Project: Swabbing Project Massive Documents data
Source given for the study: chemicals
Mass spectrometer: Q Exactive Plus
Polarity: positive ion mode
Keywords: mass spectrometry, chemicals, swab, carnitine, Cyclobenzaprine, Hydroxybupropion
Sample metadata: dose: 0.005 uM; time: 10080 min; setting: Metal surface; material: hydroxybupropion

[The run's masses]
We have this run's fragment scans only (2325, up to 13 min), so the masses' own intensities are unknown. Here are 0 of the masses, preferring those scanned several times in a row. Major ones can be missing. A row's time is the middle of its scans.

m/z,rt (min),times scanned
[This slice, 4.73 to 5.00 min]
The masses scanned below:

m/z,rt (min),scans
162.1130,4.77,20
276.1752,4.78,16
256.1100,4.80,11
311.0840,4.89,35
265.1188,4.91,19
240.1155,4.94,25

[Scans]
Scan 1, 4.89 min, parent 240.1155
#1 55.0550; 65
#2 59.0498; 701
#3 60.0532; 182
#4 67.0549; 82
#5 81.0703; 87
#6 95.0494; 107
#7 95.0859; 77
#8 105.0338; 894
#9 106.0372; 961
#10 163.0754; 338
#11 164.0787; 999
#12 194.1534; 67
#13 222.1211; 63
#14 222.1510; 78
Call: Small ions: 95.0859 C7H11+, 81.0703 C6H9+, 67.0549 C5H7+, 59.0498 C3H7O+, 55.0550 C4H7+. No confident formula. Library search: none.

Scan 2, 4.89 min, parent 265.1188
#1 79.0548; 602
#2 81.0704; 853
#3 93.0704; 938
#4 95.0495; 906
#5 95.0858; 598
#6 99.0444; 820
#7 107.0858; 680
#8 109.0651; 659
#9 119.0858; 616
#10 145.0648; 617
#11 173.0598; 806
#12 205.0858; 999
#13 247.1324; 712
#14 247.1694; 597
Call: [M+H]+ of C13H16N2O4, probably Phenylacetylglutamine, NC(=O)CCC(NC(=O)Cc1ccccc1)C(=O)O. This scan alone may not settle the call. Estimated probability 0.73.
Ranked candidates for C13H16N2O4 [M+H]+:
0.73 Phenylacetylglutamine, NC(=O)CCC(NC(=O)Cc1ccccc1)C(=O)O
0.03 2-amino-5-oxo-5-[(2-phenylacetyl)amino]pentanoic acid, NC(CCC(=O)NC(=O)Cc1ccccc1)C(=O)O
0.24 something else
Fragment ions:
205.0858 C12H13O3+
173.0598 C11H9O2+
145.0648 C10H9O+
119.0858 C9H11+
109.0651 C7H9O+
107.0858 C8H11+
99.0444 C5H7O2+
95.0858 C7H11+
95.0495 C6H7O+
93.0704 C7H9+ from *Cc1ccccc1
81.0704 C6H9+
79.0548 C6H7+ from *c1ccccc1

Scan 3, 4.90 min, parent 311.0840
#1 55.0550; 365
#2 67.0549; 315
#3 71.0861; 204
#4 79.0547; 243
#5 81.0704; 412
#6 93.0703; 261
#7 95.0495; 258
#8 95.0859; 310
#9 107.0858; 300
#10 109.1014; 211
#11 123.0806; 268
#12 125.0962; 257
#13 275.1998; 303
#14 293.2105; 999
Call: Ion formula probably C12H15N4O4S+. This scan alone may not settle the call. Estimated probability 0.69.
Fragment ions:
125.0962 C8H13O+
123.0806 C8H11O+
109.1014 C8H13+
107.0858 C8H11+
95.0859 C7H11+
95.0495 C6H7O+
93.0703 C7H9+
81.0704 C6H9+
79.0547 C6H7+
71.0861 C5H11+
67.0549 C5H7+
55.0550 C4H7+

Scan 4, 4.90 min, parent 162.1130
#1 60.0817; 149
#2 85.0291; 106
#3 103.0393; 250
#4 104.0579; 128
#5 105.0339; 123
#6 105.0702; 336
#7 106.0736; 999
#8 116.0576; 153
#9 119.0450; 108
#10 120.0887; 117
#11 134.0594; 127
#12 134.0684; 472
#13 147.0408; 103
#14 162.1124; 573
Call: Ion formula C7H16NO3+; adduct and structure open. This scan alone may not settle the call.

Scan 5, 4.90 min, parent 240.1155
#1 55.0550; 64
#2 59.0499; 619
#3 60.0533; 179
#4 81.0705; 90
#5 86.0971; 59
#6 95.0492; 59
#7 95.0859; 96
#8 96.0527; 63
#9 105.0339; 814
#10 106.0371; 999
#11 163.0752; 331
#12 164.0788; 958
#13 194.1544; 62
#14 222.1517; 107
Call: Small ions: 95.0859 C7H11+, 86.0971 C5H12N+, 81.0705 C6H9+, 59.0499 C3H7O+, 55.0550 C4H7+. No confident formula. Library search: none.

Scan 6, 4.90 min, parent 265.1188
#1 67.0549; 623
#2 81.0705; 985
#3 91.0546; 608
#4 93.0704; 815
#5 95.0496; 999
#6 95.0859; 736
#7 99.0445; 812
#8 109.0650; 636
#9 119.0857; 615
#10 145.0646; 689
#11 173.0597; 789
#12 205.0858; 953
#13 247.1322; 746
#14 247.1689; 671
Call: [M+H]+ of C13H16N2O4, probably Phenylacetylglutamine, NC(=O)CCC(NC(=O)Cc1ccccc1)C(=O)O. Estimated probability 0.73. Likely class: Carboxylic acids and derivatives. This scan alone may not settle the call.
Ranked candidates for C13H16N2O4 [M+H]+:
0.73 Phenylacetylglutamine, NC(=O)CCC(NC(=O)Cc1ccccc1)C(=O)O
0.03 2-amino-5-oxo-5-[(2-phenylacetyl)amino]pentanoic acid, NC(CCC(=O)NC(=O)Cc1ccccc1)C(=O)O
0.24 something else
Fragment ions:
205.0858 C12H13O3+
173.0597 C11H9O2+
145.0646 C10H9O+
119.0857 C9H11+
109.0650 C7H9O+
99.0445 C5H7O2+
95.0859 C7H11+
95.0496 C6H7O+
93.0704 C7H9+ from *Cc1ccccc1
91.0546 C7H7+ benzyl/tropylium
81.0705 C6H9+
67.0549 C5H7+

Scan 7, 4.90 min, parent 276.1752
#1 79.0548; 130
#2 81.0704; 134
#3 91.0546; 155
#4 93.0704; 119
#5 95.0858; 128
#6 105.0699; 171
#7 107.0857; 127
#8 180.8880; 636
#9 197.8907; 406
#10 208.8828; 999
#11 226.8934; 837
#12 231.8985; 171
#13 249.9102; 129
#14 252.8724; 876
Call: Ion formula probably C20H22N+. This scan alone may not settle the call. Much of the strong signal is not assigned to this ion.

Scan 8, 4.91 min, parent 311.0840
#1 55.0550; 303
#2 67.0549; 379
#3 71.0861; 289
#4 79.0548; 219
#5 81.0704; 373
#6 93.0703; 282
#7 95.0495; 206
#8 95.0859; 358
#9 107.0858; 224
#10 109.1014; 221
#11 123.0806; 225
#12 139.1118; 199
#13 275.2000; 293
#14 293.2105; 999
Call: Ion formula probably C12H15N4O4S+. This scan alone may not settle the call. Estimated probability 0.71.
Fragment ions:
139.1118 C9H15O+
123.0806 C8H11O+
109.1014 C8H13+
107.0858 C8H11+
95.0859 C7H11+
95.0495 C6H7O+
93.0703 C7H9+
81.0704 C6H9+
79.0548 C6H7+
71.0861 C5H11+
67.0549 C5H7+
55.0550 C4H7+

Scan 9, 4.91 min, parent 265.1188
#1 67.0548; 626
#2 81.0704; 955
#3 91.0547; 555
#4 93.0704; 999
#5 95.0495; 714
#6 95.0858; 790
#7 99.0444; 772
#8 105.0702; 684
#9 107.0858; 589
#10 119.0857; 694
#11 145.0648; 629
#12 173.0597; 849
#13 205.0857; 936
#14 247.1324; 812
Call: Ion formula probably C13H17N2O4+. Estimated probability 0.60.
Fragment ions:
205.0857 C12H13O3+
173.0597 C11H9O2+
145.0648 C10H9O+
119.0857 C9H11+
107.0858 C8H11+
105.0702 C8H9+
99.0444 C5H7O2+
95.0858 C7H11+
95.0495 C6H7O+
93.0704 C7H9+
91.0547 C7H7+
81.0704 C6H9+
67.0548 C5H7+

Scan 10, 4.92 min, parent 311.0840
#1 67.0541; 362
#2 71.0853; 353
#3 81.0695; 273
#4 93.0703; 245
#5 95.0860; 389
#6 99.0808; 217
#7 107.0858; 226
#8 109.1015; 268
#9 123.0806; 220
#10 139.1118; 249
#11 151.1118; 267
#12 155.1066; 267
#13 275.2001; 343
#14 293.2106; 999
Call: Ion formula probably C12H15N4O4S+. This scan alone may not settle the call. Estimated probability 0.69.
Fragment ions:
155.1066 C9H15O2+
151.1118 C10H15O+
139.1118 C9H15O+
123.0806 C8H11O+
109.1015 C8H13+
107.0858 C8H11+
99.0808 C6H11O+
95.0860 C7H11+
93.0703 C7H9+
81.0695 C6H9+
71.0853 C5H11+
67.0541 C5H7+

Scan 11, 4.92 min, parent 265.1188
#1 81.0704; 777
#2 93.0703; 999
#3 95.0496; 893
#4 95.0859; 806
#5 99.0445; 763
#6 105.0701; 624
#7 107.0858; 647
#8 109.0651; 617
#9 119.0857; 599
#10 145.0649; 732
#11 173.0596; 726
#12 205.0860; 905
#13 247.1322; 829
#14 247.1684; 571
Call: [M+H]+ of C13H16N2O4, probably Phenylacetylglutamine, NC(=O)CCC(NC(=O)Cc1ccccc1)C(=O)O. This scan alone may not settle the call. Estimated probability 0.75.
Ranked candidates for C13H16N2O4 [M+H]+:
0.75 Phenylacetylglutamine, NC(=O)CCC(NC(=O)Cc1ccccc1)C(=O)O
0.25 something else
Fragment ions:
205.0860 C12H13O3+
173.0596 C11H9O2+
145.0649 C10H9O+
119.0857 C9H11+
109.0651 C7H9O+
107.0858 C8H11+
105.0701 C8H9+
99.0445 C5H7O2+
95.0859 C7H11+
95.0496 C6H7O+
93.0703 C7H9+ from *Cc1ccccc1
81.0704 C6H9+

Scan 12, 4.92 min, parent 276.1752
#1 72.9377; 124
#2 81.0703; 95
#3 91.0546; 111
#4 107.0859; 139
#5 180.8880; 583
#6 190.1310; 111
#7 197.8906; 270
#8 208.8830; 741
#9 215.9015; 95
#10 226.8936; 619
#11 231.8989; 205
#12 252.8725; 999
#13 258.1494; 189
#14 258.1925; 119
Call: Ion formula probably C20H22N+. This scan alone may not settle the call. Much of the strong signal is not assigned to this ion.

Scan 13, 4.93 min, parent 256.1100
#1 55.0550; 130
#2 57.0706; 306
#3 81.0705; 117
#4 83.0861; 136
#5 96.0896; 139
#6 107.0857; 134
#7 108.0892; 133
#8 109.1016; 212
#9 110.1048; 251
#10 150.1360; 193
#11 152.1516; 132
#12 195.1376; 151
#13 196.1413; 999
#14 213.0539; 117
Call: Ion formula probably C13H19ClNO2+.

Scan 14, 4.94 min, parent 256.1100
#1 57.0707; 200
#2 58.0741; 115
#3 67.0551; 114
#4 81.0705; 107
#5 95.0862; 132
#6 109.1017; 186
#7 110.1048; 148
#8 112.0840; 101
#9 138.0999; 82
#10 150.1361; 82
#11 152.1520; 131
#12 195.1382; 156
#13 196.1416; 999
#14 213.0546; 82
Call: Ion formula probably C13H19ClNO2+. Much of the strong signal is not assigned to this ion.

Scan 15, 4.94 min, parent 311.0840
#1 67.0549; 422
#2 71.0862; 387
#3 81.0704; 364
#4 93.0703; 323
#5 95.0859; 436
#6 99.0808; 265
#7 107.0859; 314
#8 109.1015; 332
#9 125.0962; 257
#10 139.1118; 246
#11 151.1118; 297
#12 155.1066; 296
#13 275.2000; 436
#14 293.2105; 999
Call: Ion formula probably C12H15N4O4S+. This scan alone may not settle the call. Estimated probability 0.63.
Ranked candidates for C12H14N4O4S [M+H]+:
0.24 Sulfadimethoxine, COc1cc(NS(=O)(=O)c2ccc(N)cc2)nc(OC)n1
0.05 Sulfadoxine, COc1ncnc(NS(=O)(=O)c2ccc(N)cc2)c1OC
0.71 something else
Fragment ions:
155.1066 C9H15O2+
151.1118 C10H15O+
139.1118 C9H15O+
125.0962 C8H13O+
109.1015 C8H13+
107.0859 C8H11+
99.0808 C6H11O+
95.0859 C7H11+
93.0703 C7H9+
81.0704 C6H9+
71.0862 C5H11+
67.0549 C5H7+

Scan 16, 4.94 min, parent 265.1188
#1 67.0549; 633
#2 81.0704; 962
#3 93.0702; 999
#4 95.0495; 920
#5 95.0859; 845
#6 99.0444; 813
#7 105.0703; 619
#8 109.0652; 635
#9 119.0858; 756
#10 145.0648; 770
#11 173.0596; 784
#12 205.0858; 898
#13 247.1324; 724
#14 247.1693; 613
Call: [M+H]+ of C13H16N2O4, probably Phenylacetylglutamine, NC(=O)CCC(NC(=O)Cc1ccccc1)C(=O)O. This scan alone may not settle the call. Estimated probability 0.75.
Ranked candidates for C13H16N2O4 [M+H]+:
0.75 Phenylacetylglutamine, NC(=O)CCC(NC(=O)Cc1ccccc1)C(=O)O
0.25 something else
Fragment ions:
205.0858 C12H13O3+
173.0596 C11H9O2+
145.0648 C10H9O+
119.0858 C9H11+
109.0652 C7H9O+
105.0703 C8H9+
99.0444 C5H7O2+
95.0859 C7H11+
95.0495 C6H7O+
93.0702 C7H9+ from *Cc1ccccc1
81.0704 C6H9+
67.0549 C5H7+

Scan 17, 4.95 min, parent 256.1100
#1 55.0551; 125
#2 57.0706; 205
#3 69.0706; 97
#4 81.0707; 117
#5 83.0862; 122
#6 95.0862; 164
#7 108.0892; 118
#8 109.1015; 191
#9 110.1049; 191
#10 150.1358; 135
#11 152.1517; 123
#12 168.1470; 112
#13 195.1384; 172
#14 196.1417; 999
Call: Ion formula probably C13H19ClNO2+. Much of the strong signal is not assigned to this ion.

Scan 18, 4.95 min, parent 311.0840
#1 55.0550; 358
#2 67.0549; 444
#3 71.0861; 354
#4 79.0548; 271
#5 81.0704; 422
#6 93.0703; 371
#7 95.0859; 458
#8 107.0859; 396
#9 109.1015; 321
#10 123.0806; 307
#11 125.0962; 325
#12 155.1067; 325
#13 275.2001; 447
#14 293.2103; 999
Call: Ion formula probably C12H15N4O4S+. This scan alone may not settle the call. Estimated probability 0.64.
Fragment ions:
155.1067 C9H15O2+
125.0962 C8H13O+
123.0806 C8H11O+
109.1015 C8H13+
107.0859 C8H11+
95.0859 C7H11+
93.0703 C7H9+
81.0704 C6H9+
79.0548 C6H7+
71.0861 C5H11+
67.0549 C5H7+
55.0550 C4H7+

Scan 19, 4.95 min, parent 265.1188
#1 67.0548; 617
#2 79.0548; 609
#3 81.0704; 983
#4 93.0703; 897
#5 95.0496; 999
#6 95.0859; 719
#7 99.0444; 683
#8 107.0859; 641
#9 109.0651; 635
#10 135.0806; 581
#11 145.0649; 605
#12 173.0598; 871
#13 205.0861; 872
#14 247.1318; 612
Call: [M+H]+ of C13H16N2O4, probably Phenylacetylglutamine, NC(=O)CCC(NC(=O)Cc1ccccc1)C(=O)O. This scan alone may not settle the call. Estimated probability 0.73.
Ranked candidates for C13H16N2O4 [M+H]+:
0.73 Phenylacetylglutamine, NC(=O)CCC(NC(=O)Cc1ccccc1)C(=O)O
0.27 something else
Fragment ions:
205.0861 C12H13O3+
173.0598 C11H9O2+
145.0649 C10H9O+
135.0806 C9H11O+
109.0651 C7H9O+
107.0859 C8H11+
99.0444 C5H7O2+
95.0859 C7H11+
95.0496 C6H7O+
93.0703 C7H9+ from *Cc1ccccc1
81.0704 C6H9+
79.0548 C6H7+ from *c1ccccc1
67.0548 C5H7+

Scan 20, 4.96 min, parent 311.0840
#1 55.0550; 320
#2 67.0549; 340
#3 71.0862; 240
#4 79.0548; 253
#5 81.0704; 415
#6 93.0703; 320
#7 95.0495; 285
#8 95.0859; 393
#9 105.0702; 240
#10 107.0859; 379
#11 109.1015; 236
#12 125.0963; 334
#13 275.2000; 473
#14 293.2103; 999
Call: Ion formula probably C12H15N4O4S+. This scan alone may not settle the call. Estimated probability 0.59.
Ranked candidates for C12H14N4O4S [M+H]+:
0.24 Sulfadimethoxine, COc1cc(NS(=O)(=O)c2ccc(N)cc2)nc(OC)n1
0.05 Sulfadoxine, COc1ncnc(NS(=O)(=O)c2ccc(N)cc2)c1OC
0.71 something else
Fragment ions:
125.0963 C8H13O+
109.1015 C8H13+
107.0859 C8H11+
105.0702 C8H9+
95.0859 C7H11+
95.0495 C6H7O+
93.0703 C7H9+
81.0704 C6H9+
79.0548 C6H7+
71.0862 C5H11+
67.0549 C5H7+
55.0550 C4H7+

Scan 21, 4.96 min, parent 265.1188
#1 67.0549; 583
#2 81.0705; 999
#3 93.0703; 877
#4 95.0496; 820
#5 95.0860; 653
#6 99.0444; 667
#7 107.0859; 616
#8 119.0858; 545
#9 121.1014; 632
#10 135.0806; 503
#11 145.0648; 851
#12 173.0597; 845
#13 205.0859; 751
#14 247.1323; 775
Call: Ion formula probably C13H17N2O4+. Estimated probability 0.60.
Fragment ions:
205.0859 C12H13O3+
173.0597 C11H9O2+
145.0648 C10H9O+
135.0806 C9H11O+
119.0858 C9H11+
107.0859 C8H11+
99.0444 C5H7O2+
95.0860 C7H11+
95.0496 C6H7O+
93.0703 C7H9+
81.0705 C6H9+
67.0549 C5H7+

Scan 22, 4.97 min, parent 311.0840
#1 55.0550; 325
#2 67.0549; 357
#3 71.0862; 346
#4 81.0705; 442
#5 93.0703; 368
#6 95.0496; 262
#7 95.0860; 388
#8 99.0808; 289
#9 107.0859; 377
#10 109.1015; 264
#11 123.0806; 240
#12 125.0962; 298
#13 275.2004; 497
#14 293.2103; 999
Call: Ion formula probably C12H15N4O4S+. This scan alone may not settle the call. Estimated probability 0.50.
Ranked candidates for C12H14N4O4S [M+H]+:
0.20 Sulfadimethoxine, COc1cc(NS(=O)(=O)c2ccc(N)cc2)nc(OC)n1
0.04 Sulfadoxine, COc1ncnc(NS(=O)(=O)c2ccc(N)cc2)c1OC
0.76 something else
Fragment ions:
125.0962 C8H13O+
123.0806 C8H11O+
109.1015 C8H13+
107.0859 C8H11+
99.0808 C6H11O+
95.0860 C7H11+
95.0496 C6H7O+
93.0703 C7H9+
81.0705 C6H9+
71.0862 C5H11+
67.0549 C5H7+
55.0550 C4H7+

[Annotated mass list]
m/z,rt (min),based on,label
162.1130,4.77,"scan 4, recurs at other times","probably C7H16NO3+ (perhaps background, or a peak's tail)"
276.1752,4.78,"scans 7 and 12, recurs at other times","tentatively C20H22N+ (the spectrum may be mixed) (perhaps background, or a peak's tail)"
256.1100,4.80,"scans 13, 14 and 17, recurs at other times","tentatively C13H19ClNO2+ (perhaps background, or a peak's tail)"
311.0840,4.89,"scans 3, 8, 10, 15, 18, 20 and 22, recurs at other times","tentatively C12H15N4O4S+ (perhaps background, or a peak's tail)"
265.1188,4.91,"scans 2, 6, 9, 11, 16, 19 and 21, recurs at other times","likely Phenylacetylglutamine, C13H16N2O4 [M+H]+ (perhaps background, or a peak's tail)"
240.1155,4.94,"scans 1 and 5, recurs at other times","unlabelled (perhaps background, or a peak's tail)"